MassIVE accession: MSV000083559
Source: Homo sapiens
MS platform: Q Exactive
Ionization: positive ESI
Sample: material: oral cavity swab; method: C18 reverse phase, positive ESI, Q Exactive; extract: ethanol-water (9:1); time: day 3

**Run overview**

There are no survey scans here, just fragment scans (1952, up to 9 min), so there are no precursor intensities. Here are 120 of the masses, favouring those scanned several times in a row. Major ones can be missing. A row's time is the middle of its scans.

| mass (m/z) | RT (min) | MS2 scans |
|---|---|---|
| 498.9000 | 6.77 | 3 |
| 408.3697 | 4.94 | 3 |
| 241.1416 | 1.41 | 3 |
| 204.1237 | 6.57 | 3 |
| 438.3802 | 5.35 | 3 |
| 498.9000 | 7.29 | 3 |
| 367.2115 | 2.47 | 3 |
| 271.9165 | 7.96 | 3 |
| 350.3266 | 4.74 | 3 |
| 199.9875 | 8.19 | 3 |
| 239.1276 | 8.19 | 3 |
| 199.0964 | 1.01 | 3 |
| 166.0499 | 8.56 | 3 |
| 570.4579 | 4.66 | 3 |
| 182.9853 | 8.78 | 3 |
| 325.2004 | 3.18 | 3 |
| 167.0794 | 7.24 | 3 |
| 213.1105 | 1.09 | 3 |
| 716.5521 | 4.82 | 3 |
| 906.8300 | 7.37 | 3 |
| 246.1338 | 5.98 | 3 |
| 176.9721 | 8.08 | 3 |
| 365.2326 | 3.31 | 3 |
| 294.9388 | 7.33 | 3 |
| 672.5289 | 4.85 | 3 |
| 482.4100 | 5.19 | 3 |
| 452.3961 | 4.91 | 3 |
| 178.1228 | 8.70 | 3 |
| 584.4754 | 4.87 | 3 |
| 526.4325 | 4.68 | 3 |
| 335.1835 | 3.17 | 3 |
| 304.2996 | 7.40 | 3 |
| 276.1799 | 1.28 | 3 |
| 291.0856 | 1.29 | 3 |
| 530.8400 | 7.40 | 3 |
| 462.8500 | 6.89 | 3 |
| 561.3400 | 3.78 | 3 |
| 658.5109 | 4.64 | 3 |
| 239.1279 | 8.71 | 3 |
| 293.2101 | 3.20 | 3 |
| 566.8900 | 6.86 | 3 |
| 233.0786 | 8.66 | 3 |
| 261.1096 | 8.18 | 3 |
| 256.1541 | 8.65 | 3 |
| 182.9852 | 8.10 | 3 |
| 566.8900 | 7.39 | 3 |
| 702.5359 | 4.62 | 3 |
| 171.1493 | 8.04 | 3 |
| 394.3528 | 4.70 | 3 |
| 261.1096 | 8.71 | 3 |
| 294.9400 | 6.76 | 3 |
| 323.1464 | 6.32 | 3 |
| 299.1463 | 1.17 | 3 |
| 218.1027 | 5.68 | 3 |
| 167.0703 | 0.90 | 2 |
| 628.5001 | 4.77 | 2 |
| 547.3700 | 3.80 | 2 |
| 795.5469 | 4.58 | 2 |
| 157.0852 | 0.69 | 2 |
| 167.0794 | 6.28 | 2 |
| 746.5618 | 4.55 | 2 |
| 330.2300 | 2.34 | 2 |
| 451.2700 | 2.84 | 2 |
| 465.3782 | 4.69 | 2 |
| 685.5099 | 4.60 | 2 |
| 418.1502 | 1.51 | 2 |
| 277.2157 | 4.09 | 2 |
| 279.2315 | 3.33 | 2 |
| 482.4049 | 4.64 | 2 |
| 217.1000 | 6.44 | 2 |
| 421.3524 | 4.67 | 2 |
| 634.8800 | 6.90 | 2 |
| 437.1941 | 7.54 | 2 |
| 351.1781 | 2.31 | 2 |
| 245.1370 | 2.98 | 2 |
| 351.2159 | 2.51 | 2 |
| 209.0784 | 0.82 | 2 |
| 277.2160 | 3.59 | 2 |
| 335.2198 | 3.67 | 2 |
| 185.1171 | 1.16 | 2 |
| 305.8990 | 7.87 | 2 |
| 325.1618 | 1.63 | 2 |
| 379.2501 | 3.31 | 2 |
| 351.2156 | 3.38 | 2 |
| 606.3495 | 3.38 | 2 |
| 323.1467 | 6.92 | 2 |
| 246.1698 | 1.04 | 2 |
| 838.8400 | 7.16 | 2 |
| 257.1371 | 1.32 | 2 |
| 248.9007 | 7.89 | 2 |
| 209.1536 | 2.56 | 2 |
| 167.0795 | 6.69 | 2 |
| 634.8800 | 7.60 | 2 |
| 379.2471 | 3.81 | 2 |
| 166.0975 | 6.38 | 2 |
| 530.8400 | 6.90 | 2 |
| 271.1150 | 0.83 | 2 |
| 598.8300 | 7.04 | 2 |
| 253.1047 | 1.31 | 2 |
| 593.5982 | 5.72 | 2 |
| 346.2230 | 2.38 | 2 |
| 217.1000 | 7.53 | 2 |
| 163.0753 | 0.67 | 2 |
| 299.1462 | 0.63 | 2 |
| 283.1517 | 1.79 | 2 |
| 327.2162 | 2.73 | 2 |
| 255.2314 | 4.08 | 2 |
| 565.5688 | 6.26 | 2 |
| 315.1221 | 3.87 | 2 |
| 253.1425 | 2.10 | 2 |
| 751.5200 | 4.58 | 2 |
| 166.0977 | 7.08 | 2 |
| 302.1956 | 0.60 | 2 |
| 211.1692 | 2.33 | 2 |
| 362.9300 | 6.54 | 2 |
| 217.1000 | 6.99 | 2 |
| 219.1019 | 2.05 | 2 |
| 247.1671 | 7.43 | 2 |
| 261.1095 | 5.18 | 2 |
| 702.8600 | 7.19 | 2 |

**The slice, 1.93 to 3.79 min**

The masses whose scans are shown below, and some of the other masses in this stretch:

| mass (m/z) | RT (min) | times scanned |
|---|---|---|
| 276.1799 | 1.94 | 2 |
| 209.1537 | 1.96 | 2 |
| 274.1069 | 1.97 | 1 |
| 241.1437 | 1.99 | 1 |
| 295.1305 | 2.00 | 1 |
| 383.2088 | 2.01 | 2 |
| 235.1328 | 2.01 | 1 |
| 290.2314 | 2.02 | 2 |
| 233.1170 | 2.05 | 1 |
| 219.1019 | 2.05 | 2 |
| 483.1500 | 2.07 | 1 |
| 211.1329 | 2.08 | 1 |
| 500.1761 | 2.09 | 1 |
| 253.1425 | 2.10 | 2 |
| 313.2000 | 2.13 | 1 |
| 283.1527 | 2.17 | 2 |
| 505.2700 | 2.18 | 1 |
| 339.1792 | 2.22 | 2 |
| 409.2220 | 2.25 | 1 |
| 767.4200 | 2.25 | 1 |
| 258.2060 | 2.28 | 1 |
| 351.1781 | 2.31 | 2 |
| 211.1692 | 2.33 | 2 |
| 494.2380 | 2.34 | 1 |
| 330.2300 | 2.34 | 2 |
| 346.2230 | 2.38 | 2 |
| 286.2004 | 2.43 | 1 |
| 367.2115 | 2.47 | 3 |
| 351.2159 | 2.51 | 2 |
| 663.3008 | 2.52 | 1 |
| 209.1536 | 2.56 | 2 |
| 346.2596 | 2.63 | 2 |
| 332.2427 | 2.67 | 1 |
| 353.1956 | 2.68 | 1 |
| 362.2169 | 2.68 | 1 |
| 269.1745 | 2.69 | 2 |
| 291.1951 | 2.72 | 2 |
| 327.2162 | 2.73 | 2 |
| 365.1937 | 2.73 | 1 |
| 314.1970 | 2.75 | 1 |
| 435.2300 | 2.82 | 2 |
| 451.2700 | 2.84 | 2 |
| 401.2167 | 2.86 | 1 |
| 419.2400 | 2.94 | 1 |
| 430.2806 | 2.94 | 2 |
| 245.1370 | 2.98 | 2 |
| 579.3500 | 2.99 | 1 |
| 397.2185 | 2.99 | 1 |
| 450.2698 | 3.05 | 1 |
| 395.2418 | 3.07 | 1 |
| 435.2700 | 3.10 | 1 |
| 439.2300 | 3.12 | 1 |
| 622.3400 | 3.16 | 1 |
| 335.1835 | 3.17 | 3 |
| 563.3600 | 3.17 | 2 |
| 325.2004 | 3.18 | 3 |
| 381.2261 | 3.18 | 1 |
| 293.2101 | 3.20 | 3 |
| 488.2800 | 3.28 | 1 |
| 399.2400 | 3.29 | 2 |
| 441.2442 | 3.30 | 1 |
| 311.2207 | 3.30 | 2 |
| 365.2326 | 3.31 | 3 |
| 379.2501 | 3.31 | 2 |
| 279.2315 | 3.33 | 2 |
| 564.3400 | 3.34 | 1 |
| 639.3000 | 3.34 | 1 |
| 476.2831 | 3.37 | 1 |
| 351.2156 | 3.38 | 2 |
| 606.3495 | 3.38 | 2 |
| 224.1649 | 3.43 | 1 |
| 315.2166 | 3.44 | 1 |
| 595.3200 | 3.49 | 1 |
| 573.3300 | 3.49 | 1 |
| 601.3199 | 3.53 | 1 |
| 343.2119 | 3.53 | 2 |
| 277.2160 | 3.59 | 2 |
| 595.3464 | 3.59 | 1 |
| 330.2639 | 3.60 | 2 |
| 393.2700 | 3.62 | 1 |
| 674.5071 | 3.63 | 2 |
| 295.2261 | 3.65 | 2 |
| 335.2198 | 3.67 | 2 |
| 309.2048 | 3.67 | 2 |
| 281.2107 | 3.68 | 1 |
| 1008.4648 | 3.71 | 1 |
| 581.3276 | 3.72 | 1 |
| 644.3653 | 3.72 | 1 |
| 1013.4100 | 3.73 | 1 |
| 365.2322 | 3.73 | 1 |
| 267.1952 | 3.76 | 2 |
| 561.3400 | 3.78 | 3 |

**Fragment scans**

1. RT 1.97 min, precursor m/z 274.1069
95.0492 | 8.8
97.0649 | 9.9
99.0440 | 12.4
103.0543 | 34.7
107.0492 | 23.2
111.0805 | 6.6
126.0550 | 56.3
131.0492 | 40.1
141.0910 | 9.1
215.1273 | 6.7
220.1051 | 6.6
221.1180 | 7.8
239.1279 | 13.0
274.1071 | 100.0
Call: Tentative formulas, best first: C15H16NO4+ 0.55. Top candidate: [M+H]+ of C15H15NO4. Assuming C15H16NO4+: peaks explained: 131.0492 C9H7O+, 126.0550 C6H8NO2+, 111.0805 C7H11O+, 107.0492 C7H7O+, 103.0543 C8H7+, 99.0440 C5H7O2+, 97.0649 C6H9O+, 95.0492 C6H7O+. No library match.

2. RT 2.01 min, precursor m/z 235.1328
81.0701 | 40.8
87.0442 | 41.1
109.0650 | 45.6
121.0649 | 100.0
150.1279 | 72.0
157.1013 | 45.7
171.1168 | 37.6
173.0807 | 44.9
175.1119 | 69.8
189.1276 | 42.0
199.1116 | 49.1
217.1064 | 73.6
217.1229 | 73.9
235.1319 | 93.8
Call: Composition C14H19O3+; not identified further.
Peak assignments: 81.0701 C6H9+ | 87.0442 C4H7O2+ | 109.0650 C7H9O+ | 121.0649 C8H9O+ | 157.1013 C12H13+ | 171.1168 C13H15+ | 175.1119 C12H15O+ | 189.1276 C13H17O+ | 199.1116 C14H15O+ | 217.1229 C14H17O2+ | 235.1319 C14H19O3+ (precursor)

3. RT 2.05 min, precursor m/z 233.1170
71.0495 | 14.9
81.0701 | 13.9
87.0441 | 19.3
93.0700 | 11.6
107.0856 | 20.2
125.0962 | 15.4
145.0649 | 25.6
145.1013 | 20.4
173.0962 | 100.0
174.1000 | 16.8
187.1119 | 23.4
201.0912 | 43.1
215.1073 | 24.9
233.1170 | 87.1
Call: Composition C14H17O3+; not identified further.
Peak assignments: 71.0495 C4H7O+ | 81.0701 C6H9+ | 87.0441 C4H7O2+ | 93.0700 C7H9+ | 107.0856 C8H11+ | 125.0962 C8H13O+ | 145.0649 C10H9O+ | 145.1013 C11H13+ | 173.0962 C12H13O+ | 187.1119 C13H15O+ | 201.0912 C13H13O2+ | 215.1073 C14H15O2+ | 233.1170 C14H17O3+ (precursor)

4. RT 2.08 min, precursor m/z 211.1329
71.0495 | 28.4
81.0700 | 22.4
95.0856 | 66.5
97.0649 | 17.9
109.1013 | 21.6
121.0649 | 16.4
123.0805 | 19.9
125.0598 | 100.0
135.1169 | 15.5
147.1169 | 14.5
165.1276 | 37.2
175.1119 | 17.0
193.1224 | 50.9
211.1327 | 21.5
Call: Level 3: related to the [M+H-H2O]+ ion of 5-(6-Methyl-6-hydroxyheptyl)furan-2(5H)-one, CC(C)(O)CCCCCC1C=CC(=O)O1, with +O (+15.9949 Da). That gives C12H19O3+. The link is tentative.
Peak assignments: 71.0495 C4H7O+ | 81.0700 C6H9+ | 95.0856 C7H11+ | 97.0649 C6H9O+ | 109.1013 C8H13+ | 121.0649 C8H9O+ | 125.0598 C7H9O2+ | 135.1169 C10H15+ | 147.1169 C11H15+ | 165.1276 C11H17O+ | 175.1119 C12H15O+ | 193.1224 C12H17O2+ | 211.1327 C12H19O3+ (precursor)

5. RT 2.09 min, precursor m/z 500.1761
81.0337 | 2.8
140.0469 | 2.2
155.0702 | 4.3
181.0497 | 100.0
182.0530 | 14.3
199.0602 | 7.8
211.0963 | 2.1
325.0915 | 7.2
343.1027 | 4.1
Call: Likely formula C22H26O12 ([M+NH4]+, ion C22H30NO12+). Class: Tannins.
Peak assignments: 155.0702 C8H11O3+ | 181.0497 C9H9O4+ | 199.0602 C9H11O5+ | 325.0915 C15H17O8+ | 343.1027 C15H19O9+
Chance of each structure for C22H26O12 [M+NH4]+: 4-Hydroxy-2-methoxyphenol 1-O-(6-O-syringoyl)glucoside, COc1cc(O)ccc1OC1OC(COC(=O)c2cc(OC)c(O)c(OC)c2)C(O)C(O)C1O, p=0.23 | COc1cc(OC2OC(COC(=O)c3cc(OC)c(O)c(OC)c3)C(O)C(O)C2O)ccc1O, p=0.12 | none of these, p=0.65

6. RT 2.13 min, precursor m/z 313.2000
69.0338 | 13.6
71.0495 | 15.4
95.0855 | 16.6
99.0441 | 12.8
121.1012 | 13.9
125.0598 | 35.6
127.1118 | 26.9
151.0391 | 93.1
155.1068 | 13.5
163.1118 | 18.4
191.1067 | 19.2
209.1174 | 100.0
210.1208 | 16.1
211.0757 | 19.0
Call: Likely formula C17H28O5 ([M+H]+, ion C17H29O5+). A better scan would help confirm this.
Peak assignments: 69.0338 C4H5O+ | 71.0495 C4H7O+ | 95.0855 C7H11+ | 99.0441 C5H7O2+ | 121.1012 C9H13+ | 125.0598 C7H9O2+ | 127.1118 C8H15O+ | 151.0391 C8H7O3+ | 155.1068 C9H15O2+ | 163.1118 C11H15O+ | 209.1174 C12H17O3+
Chance of each structure for C17H28O5 [M+H]+: CCC1OC(=O)C(C)C(O)C(C)CC(C)C(=O)C=C(C)C1O, p=0.06 | Methynolide, CCC1OC(=O)C(C)C(O)C(C)CC(C)C(=O)C=CC1(C)O, p=0.04 | none of these, p=0.90

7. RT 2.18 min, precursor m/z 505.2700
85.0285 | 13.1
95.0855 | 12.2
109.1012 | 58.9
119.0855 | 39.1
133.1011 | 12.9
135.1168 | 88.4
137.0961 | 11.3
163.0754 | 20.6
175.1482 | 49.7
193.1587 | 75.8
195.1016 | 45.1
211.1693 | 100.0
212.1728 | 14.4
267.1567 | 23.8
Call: Small ions: 135.1168 C10H15+, 133.1011 C10H13+, 119.0855 C9H11+, 109.1012 C8H13+, 95.0855 C7H11+, 85.0285 C4H5O2+. No confident formula. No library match.

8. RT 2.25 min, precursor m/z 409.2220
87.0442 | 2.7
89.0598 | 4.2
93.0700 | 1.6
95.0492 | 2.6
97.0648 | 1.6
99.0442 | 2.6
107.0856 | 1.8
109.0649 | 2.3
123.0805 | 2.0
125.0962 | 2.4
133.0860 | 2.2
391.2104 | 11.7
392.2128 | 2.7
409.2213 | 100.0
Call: Likely formula C20H34O7 ([M+Na]+, ion C20H34NaO7+).
Peak assignments: 87.0442 C4H7O2+ | 89.0598 C4H9O2+ | 93.0700 C7H9+ | 95.0492 C6H7O+ | 97.0648 C6H9O+ | 99.0442 C5H7O2+ | 107.0856 C8H11+ | 109.0649 C7H9O+ | 125.0962 C8H13O+ | 133.0860 C6H13O3+ | 391.2104 C20H32NaO6+ | 409.2213 C20H34NaO7+ (precursor)

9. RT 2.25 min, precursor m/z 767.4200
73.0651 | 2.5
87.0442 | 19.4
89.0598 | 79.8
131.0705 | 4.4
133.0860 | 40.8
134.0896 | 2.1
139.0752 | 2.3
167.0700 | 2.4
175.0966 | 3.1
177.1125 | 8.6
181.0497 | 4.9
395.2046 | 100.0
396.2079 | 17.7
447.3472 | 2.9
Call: Best ion formula, uncertain: C38H64NaO14+. This ion alone may not settle the call.
Peak assignments: 87.0442 C4H7O2+ | 89.0598 C4H9O2+ | 131.0705 C6H11O3+ | 133.0860 C6H13O3+ | 177.1125 C8H17O4+ | 181.0497 C9H9O4+

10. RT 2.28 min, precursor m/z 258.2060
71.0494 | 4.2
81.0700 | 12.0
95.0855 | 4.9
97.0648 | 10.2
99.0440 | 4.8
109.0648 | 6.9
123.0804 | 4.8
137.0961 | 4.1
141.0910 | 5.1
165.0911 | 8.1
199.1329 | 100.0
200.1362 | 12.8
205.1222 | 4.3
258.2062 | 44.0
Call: Composition C14H28NO3+; not identified further.
Peak assignments: 71.0494 C4H7O+ | 81.0700 C6H9+ | 95.0855 C7H11+ | 97.0648 C6H9O+ | 99.0440 C5H7O2+ | 109.0648 C7H9O+ | 137.0961 C9H13O+ | 141.0910 C8H13O2+ | 199.1329 C11H19O3+ | 258.2062 C14H28NO3+ (precursor)
Chance of each structure for C14H28NO3 [M]+: CC(=O)CCCCCCC(=O)OCC[N+](C)(C)C (in silico), p=0.12 | C[N+](C)(C)CCOC(=O)CCCCCCCC=O (in silico), p=0.05 | none of these, p=0.83

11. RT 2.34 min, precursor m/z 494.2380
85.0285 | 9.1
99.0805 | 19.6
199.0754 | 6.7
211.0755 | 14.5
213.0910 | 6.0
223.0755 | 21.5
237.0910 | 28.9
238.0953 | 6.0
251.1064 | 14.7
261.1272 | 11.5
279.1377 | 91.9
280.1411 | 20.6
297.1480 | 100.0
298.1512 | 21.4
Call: Likely formula C25H32O9 ([M+NH4]+, ion C25H36NO9+).
Peak assignments: 85.0285 C4H5O2+ | 99.0805 C6H11O+ | 199.0754 C13H11O2+ | 211.0755 C14H11O2+ | 213.0910 C14H13O2+ | 223.0755 C15H11O2+ | 237.0910 C16H13O2+ | 251.1064 C17H15O2+ | 261.1272 C19H17O+ | 297.1480 C19H21O3+

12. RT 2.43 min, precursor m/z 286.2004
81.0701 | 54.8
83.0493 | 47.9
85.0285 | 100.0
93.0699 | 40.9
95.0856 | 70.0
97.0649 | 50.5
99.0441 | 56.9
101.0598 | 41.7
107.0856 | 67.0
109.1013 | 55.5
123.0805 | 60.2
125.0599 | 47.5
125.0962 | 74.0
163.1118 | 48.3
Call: Likely formula C15H24O4 ([M+NH4]+, ion C15H28NO4+).
Peak assignments: 81.0701 C6H9+ | 83.0493 C5H7O+ | 85.0285 C4H5O2+ | 93.0699 C7H9+ | 95.0856 C7H11+ | 97.0649 C6H9O+ | 99.0441 C5H7O2+ | 101.0598 C5H9O2+ | 107.0856 C8H11+ | 109.1013 C8H13+ | 125.0599 C7H9O2+ | 125.0962 C8H13O+

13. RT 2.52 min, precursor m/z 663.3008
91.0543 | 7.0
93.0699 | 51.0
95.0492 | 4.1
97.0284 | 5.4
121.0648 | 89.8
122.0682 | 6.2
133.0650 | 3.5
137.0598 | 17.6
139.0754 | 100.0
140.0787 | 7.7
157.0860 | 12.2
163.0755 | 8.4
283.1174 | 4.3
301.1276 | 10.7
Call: Composition C34H47O13+; not identified further.
Peak assignments: 91.0543 C7H7+ | 93.0699 C7H9+ | 95.0492 C6H7O+ | 97.0284 C5H5O2+ | 121.0648 C8H9O+ | 137.0598 C8H9O2+ | 139.0754 C8H11O2+ | 157.0860 C8H13O3+ | 163.0755 C10H11O2+ | 283.1174 C14H19O6+ | 301.1276 C14H21O7+

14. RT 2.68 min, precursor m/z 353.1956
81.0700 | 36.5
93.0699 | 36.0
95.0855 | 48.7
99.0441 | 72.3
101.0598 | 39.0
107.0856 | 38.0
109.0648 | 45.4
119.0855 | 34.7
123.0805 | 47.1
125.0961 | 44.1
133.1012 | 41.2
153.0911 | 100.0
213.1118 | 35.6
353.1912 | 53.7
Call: Best ion formula, uncertain: C19H29O6+.
Peak assignments: 81.0700 C6H9+ | 93.0699 C7H9+ | 95.0855 C7H11+ | 99.0441 C5H7O2+ | 101.0598 C5H9O2+ | 107.0856 C8H11+ | 109.0648 C7H9O+ | 119.0855 C9H11+ | 125.0961 C8H13O+ | 133.1012 C10H13+ | 153.0911 C9H13O2+ | 213.1118 C11H17O4+

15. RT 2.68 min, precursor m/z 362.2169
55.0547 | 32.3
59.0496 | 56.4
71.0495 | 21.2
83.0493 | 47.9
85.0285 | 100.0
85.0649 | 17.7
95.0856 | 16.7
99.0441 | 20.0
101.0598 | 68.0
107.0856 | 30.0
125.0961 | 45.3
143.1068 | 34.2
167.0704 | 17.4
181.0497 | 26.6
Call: Composition C17H32NO7+; not identified further. This ion alone may not settle the call.
Peak assignments: 55.0547 C4H7+ | 59.0496 C3H7O+ | 71.0495 C4H7O+ | 83.0493 C5H7O+ | 85.0285 C4H5O2+ | 85.0649 C5H9O+ | 95.0856 C7H11+ | 99.0441 C5H7O2+ | 101.0598 C5H9O2+ | 107.0856 C8H11+ | 125.0961 C8H13O+ | 143.1068 C8H15O2+ | 167.0704 C9H11O3+ | 181.0497 C9H9O4+

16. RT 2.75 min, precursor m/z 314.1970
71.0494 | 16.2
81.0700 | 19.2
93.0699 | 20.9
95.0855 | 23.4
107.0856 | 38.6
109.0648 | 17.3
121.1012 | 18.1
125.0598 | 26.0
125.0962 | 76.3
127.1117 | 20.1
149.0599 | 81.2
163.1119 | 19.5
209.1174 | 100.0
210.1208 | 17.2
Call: Composition C16H28NO5+; not identified further. This ion alone may not settle the call.
Peak assignments: 71.0494 C4H7O+ | 81.0700 C6H9+ | 93.0699 C7H9+ | 95.0855 C7H11+ | 107.0856 C8H11+ | 109.0648 C7H9O+ | 121.1012 C9H13+ | 125.0598 C7H9O2+ | 125.0962 C8H13O+ | 127.1117 C8H15O+ | 149.0599 C9H9O2+ | 163.1119 C11H15O+ | 209.1174 C12H17O3+

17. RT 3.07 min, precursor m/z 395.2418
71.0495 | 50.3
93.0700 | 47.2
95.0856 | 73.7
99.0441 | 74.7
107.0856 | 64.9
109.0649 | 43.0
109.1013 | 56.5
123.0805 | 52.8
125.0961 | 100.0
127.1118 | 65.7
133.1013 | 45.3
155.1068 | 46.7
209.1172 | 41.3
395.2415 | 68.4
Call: Best ion formula, uncertain: C22H35O6+.
Peak assignments: 71.0495 C4H7O+ | 93.0700 C7H9+ | 95.0856 C7H11+ | 99.0441 C5H7O2+ | 107.0856 C8H11+ | 109.0649 C7H9O+ | 109.1013 C8H13+ | 125.0961 C8H13O+ | 127.1118 C8H15O+ | 133.1013 C10H13+ | 155.1068 C9H15O2+ | 209.1172 C12H17O3+ | 395.2415 C22H35O6+ (precursor)

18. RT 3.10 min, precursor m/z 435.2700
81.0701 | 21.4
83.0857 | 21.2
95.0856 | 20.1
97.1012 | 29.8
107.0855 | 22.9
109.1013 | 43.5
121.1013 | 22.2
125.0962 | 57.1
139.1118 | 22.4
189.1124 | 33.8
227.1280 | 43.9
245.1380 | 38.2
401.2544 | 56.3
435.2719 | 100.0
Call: Small ions: 125.0962 C8H13O+, 121.1013 C9H13+, 109.1013 C8H13+, 107.0855 C8H11+, 97.1012 C7H13+, 95.0856 C7H11+, 83.0857 C6H11+, 81.0701 C6H9+. No confident formula. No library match.

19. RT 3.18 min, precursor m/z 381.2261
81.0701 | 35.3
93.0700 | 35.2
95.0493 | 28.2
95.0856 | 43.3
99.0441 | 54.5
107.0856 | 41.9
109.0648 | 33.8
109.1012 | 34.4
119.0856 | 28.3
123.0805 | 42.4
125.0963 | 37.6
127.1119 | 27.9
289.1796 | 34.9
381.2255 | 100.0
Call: Best ion formula, uncertain: C21H33O6+.
Peak assignments: 81.0701 C6H9+ | 93.0700 C7H9+ | 95.0493 C6H7O+ | 95.0856 C7H11+ | 99.0441 C5H7O2+ | 107.0856 C8H11+ | 109.0648 C7H9O+ | 109.1012 C8H13+ | 119.0856 C9H11+ | 125.0963 C8H13O+ | 127.1119 C8H15O+ | 289.1796 C18H25O3+ | 381.2255 C21H33O6+ (precursor)

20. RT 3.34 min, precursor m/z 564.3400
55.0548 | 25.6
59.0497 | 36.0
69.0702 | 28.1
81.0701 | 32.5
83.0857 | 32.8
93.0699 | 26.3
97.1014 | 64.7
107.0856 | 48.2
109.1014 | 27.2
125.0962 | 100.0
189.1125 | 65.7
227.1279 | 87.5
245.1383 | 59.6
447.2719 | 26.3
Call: Likely formula C27H46O11 ([M+NH4]+, ion C27H50NO11+).
Peak assignments: 55.0548 C4H7+ | 59.0497 C3H7O+ | 69.0702 C5H9+ | 81.0701 C6H9+ | 83.0857 C6H11+ | 93.0699 C7H9+ | 97.1014 C7H13+ | 107.0856 C8H11+ | 109.1014 C8H13+ | 125.0962 C8H13O+ | 189.1125 C9H17O4+ | 227.1279 C12H19O4+ | 245.1383 C12H21O5+

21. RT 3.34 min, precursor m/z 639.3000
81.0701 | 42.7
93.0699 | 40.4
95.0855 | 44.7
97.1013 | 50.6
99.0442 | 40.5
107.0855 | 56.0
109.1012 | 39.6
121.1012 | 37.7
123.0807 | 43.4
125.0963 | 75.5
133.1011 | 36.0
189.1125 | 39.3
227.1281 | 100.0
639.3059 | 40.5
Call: Best ion formula, uncertain: C30H48NaO13+. This ion alone may not settle the call.
Peak assignments: 81.0701 C6H9+ | 93.0699 C7H9+ | 95.0855 C7H11+ | 97.1013 C7H13+ | 99.0442 C5H7O2+ | 107.0855 C8H11+ | 109.1012 C8H13+ | 121.1012 C9H13+ | 125.0963 C8H13O+ | 133.1011 C10H13+ | 189.1125 C9H17O4+ | 227.1281 C12H19O4+ | 639.3059 C30H48NaO13+ (precursor)

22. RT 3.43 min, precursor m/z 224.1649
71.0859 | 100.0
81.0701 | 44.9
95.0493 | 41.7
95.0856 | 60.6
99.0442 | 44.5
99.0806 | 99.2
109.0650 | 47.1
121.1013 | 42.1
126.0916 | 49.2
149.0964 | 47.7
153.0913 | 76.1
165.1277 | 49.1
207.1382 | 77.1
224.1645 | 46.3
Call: Composition C13H22NO2+; not identified further.
Peak assignments: 71.0859 C5H11+ | 81.0701 C6H9+ | 95.0493 C6H7O+ | 95.0856 C7H11+ | 99.0442 C5H7O2+ | 99.0806 C6H11O+ | 109.0650 C7H9O+ | 121.1013 C9H13+ | 126.0916 C7H12NO+ | 149.0964 C10H13O+ | 153.0913 C9H13O2+ | 165.1277 C11H17O+ | 207.1382 C13H19O2+ | 224.1645 C13H22NO2+ (precursor)

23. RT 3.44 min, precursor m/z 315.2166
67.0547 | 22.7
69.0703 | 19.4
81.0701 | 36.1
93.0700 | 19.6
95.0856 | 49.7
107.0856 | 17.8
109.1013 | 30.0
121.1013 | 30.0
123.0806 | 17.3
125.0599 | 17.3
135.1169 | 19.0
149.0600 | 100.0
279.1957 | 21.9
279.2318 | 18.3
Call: Likely formula C17H30O5 ([M+H]+, ion C17H31O5+).
Peak assignments: 67.0547 C5H7+ | 69.0703 C5H9+ | 81.0701 C6H9+ | 93.0700 C7H9+ | 95.0856 C7H11+ | 107.0856 C8H11+ | 109.1013 C8H13+ | 121.1013 C9H13+ | 125.0599 C7H9O2+ | 135.1169 C10H15+ | 149.0600 C9H9O2+ | 279.1957 C17H27O3+

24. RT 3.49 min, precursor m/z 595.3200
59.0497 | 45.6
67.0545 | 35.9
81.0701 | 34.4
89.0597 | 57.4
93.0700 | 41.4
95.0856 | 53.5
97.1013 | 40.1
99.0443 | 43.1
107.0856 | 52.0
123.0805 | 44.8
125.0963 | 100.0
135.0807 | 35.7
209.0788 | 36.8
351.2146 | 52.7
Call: Small ions: 135.0807 C9H11O+, 125.0963 C8H13O+, 107.0856 C8H11+, 99.0443 C5H7O2+, 97.1013 C7H13+, 95.0856 C7H11+, 93.0700 C7H9+, 89.0597 C4H9O2+, 81.0701 C6H9+, 67.0545 C5H7+, 59.0497 C3H7O+. Commonly read as 89.0597 (polyethylene glycol unit), though other structures fit. No confident formula. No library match.

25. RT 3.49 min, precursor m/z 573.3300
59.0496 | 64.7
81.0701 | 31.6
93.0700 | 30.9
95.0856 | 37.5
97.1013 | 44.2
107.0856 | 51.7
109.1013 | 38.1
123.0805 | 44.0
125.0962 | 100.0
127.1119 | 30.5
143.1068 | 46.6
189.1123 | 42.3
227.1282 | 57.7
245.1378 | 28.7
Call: Tentative formulas, best first: C26H53O11S+ 0.72. Top candidate: [M+H]+ of C26H52O11S. Assuming C26H53O11S+: assigned ions: 245.1378 C12H21O5+, 227.1282 C12H19O4+, 189.1123 C9H17O4+, 143.1068 C8H15O2+, 127.1119 C8H15O+, 125.0962 C8H13O+, 109.1013 C8H13+, 107.0856 C8H11+, 97.1013 C7H13+, 95.0856 C7H11+, 93.0700 C7H9+, 81.0701 C6H9+, 59.0496 C3H7O+. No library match.

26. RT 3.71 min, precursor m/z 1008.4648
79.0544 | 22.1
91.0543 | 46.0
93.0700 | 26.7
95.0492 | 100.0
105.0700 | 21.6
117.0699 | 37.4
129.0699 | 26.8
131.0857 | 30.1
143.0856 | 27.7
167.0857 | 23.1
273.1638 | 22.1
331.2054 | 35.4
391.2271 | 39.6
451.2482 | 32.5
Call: Small ions: 143.0856 C11H11+, 131.0857 C10H11+, 129.0699 C10H9+, 117.0699 C9H9+, 105.0700 C8H9+, 95.0492 C6H7O+, 93.0700 C7H9+, 91.0543 C7H7+, 79.0544 C6H7+. Commonly read as 91.0543 (benzyl or tropylium), though other structures fit. No confident formula. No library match.

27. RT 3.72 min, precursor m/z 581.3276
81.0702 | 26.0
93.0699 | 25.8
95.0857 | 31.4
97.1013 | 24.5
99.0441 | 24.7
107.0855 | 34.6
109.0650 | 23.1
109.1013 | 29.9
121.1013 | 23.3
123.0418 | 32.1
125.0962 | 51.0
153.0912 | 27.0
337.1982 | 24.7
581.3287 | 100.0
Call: Best ion formula, uncertain: C29H50NaO10+. This ion alone may not settle the call.
Peak assignments: 81.0702 C6H9+ | 93.0699 C7H9+ | 95.0857 C7H11+ | 97.1013 C7H13+ | 99.0441 C5H7O2+ | 107.0855 C8H11+ | 109.0650 C7H9O+ | 109.1013 C8H13+ | 121.1013 C9H13+ | 123.0418 C5H8NaO2+ | 125.0962 C8H13O+ | 153.0912 C9H13O2+ | 337.1982 C17H30NaO5+ | 581.3287 C29H50NaO10+ (precursor)

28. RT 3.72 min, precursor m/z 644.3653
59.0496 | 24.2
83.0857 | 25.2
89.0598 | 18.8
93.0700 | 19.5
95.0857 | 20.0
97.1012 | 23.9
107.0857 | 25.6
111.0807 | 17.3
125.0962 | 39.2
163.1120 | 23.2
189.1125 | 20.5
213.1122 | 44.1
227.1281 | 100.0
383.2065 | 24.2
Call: Small ions: 163.1120 C11H15O+, 125.0962 C8H13O+, 111.0807 C7H11O+, 107.0857 C8H11+, 97.1012 C7H13+, 95.0857 C7H11+, 93.0700 C7H9+, 89.0598 C4H9O2+, 83.0857 C6H11+, 59.0496 C3H7O+. Commonly read as 89.0598 (polyethylene glycol unit), though other structures fit. Tentative formulas, best first: C32H54NO12+ 0.41. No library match.

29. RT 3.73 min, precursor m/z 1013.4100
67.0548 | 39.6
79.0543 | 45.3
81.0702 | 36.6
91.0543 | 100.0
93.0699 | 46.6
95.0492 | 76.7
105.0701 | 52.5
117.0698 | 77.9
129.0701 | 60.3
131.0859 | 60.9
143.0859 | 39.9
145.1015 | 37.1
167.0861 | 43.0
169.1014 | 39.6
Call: Small ions: 169.1014 C13H13+, 145.1015 C11H13+, 143.0859 C11H11+, 131.0859 C10H11+, 129.0701 C10H9+, 117.0698 C9H9+, 105.0701 C8H9+, 95.0492 C6H7O+, 93.0699 C7H9+, 91.0543 C7H7+, 81.0702 C6H9+, 79.0543 C6H7+, 67.0548 C5H7+. Commonly read as 91.0543 (benzyl or tropylium), though other structures fit. No confident formula. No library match.

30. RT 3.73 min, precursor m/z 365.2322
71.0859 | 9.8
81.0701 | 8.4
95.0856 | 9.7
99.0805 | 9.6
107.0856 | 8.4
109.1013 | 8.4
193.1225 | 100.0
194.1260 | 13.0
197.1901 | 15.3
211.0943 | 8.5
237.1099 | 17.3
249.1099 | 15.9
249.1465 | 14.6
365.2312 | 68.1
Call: Composition C21H33O5+; not identified further. A better scan would help confirm this.
Peak assignments: 71.0859 C5H11+ | 81.0701 C6H9+ | 95.0856 C7H11+ | 99.0805 C6H11O+ | 107.0856 C8H11+ | 109.1013 C8H13+ | 193.1225 C12H17O2+ | 197.1901 C13H25O+ | 365.2312 C21H33O5+ (precursor)

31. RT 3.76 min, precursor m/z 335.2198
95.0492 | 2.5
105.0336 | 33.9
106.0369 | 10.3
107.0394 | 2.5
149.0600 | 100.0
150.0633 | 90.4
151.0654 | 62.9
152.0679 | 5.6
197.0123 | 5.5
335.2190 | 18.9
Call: Composition C18H32NaO4+; not identified further. A better scan would help confirm this. Much of the strong signal is not assigned to this ion.

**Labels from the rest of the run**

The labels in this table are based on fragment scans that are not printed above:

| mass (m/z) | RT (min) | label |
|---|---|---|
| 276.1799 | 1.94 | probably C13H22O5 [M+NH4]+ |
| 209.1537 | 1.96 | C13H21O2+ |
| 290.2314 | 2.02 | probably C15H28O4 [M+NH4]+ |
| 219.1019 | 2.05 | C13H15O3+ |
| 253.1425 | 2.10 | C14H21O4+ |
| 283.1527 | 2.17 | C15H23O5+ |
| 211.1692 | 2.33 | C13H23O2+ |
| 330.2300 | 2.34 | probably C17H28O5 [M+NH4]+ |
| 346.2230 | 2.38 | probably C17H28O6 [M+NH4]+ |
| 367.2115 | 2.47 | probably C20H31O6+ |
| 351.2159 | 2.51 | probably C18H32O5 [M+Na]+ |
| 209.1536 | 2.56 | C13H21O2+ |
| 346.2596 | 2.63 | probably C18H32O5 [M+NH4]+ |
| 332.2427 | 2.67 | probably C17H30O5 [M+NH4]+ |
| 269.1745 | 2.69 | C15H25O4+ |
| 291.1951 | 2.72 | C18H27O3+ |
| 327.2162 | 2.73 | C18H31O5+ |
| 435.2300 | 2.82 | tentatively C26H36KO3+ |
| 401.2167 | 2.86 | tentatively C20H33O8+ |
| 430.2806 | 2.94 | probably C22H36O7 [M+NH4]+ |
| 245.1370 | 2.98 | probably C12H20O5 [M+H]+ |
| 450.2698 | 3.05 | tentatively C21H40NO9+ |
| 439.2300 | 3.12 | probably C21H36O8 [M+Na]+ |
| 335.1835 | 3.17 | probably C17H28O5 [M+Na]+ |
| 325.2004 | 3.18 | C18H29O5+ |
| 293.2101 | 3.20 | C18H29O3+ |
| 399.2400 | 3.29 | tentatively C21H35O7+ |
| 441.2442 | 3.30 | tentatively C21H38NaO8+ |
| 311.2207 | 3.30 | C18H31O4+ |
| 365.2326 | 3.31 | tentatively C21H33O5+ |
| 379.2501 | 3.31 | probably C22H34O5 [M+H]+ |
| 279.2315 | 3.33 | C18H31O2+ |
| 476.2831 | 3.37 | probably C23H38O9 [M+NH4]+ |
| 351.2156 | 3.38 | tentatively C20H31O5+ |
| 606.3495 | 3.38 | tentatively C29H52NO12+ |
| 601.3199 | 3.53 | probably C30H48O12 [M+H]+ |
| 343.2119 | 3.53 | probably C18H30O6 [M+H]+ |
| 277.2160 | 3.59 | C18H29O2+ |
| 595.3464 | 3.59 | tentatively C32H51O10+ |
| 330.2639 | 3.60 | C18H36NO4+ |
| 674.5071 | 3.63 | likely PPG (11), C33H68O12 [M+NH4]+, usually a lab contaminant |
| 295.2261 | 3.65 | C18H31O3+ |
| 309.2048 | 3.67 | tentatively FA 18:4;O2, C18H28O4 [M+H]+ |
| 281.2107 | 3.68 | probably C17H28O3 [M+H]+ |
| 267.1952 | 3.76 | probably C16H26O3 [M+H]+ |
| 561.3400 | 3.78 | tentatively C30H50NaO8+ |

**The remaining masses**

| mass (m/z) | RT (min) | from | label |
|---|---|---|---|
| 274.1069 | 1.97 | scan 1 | unknown |
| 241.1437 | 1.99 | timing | probably [M+H-H2O]+ of the molecule that gives 276.1799 (C13H22O5) |
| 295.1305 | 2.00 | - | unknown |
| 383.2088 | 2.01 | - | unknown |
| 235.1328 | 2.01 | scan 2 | C14H19O3+ |
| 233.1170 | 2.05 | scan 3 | C14H17O3+ |
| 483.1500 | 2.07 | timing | probably [M+H]+ of the molecule that gives 500.1761 (C22H26O12) |
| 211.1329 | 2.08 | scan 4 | C12H19O3+ |
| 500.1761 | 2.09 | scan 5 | probably C22H26O12 [M+NH4]+ |
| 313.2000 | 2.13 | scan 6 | probably C17H28O5 [M+H]+ |
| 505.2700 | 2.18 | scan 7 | unknown |
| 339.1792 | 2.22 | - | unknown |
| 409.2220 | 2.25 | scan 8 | probably C20H34O7 [M+Na]+ |
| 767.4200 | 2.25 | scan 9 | tentatively C38H64NaO14+ |
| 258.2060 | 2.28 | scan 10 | C14H28NO3+ |
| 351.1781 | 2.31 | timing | probably [M+Na]+ of the molecule that gives 346.2230 (C17H28O6) |
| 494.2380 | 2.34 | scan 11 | probably C25H32O9 [M+NH4]+ |
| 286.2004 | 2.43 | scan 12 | probably C15H24O4 [M+NH4]+ |
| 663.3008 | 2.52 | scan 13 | C34H47O13+ |
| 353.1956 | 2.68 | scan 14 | tentatively C19H29O6+ |
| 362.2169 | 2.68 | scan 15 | probably C17H32NO7+ |
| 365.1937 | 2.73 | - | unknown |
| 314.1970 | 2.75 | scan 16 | probably C16H28NO5+ |
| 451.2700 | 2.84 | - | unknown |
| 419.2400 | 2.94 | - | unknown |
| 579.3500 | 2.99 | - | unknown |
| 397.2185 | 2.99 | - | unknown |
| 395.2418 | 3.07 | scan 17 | tentatively C22H35O6+ |
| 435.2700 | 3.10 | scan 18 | unknown |
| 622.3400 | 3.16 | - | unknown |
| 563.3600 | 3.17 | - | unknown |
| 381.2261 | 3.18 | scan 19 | tentatively C21H33O6+ |
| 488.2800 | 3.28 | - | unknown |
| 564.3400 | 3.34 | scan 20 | probably C27H46O11 [M+NH4]+ |
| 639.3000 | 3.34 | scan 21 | tentatively C30H48NaO13+ |
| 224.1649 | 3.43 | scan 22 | C13H22NO2+ |
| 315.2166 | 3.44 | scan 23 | probably C17H30O5 [M+H]+ |
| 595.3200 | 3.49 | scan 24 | unknown |
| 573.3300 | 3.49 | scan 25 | unknown |
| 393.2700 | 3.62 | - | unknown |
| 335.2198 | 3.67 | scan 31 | probably C18H32NaO4+ (the spectrum may be mixed) |
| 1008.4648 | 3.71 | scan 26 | unknown |
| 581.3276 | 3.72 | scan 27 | tentatively C29H50NaO10+ |
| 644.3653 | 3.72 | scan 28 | unknown |
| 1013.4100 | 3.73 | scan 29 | unknown |
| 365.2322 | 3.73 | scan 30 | probably C21H33O5+ |

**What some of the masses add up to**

- At 1.94 min, 2 masses probably come from one molecule, C13H22O5: 276.1799 [M+NH4]+ and 241.1437 [M+H-H2O]+.
- At 2.09 min, 2 masses probably come from one molecule, C22H26O12: 500.1761 [M+NH4]+ and 483.1500 [M+H]+.
- At 2.38 min, 2 masses probably come from one molecule, C17H28O6: 346.2230 [M+NH4]+ and 351.1781 [M+Na]+.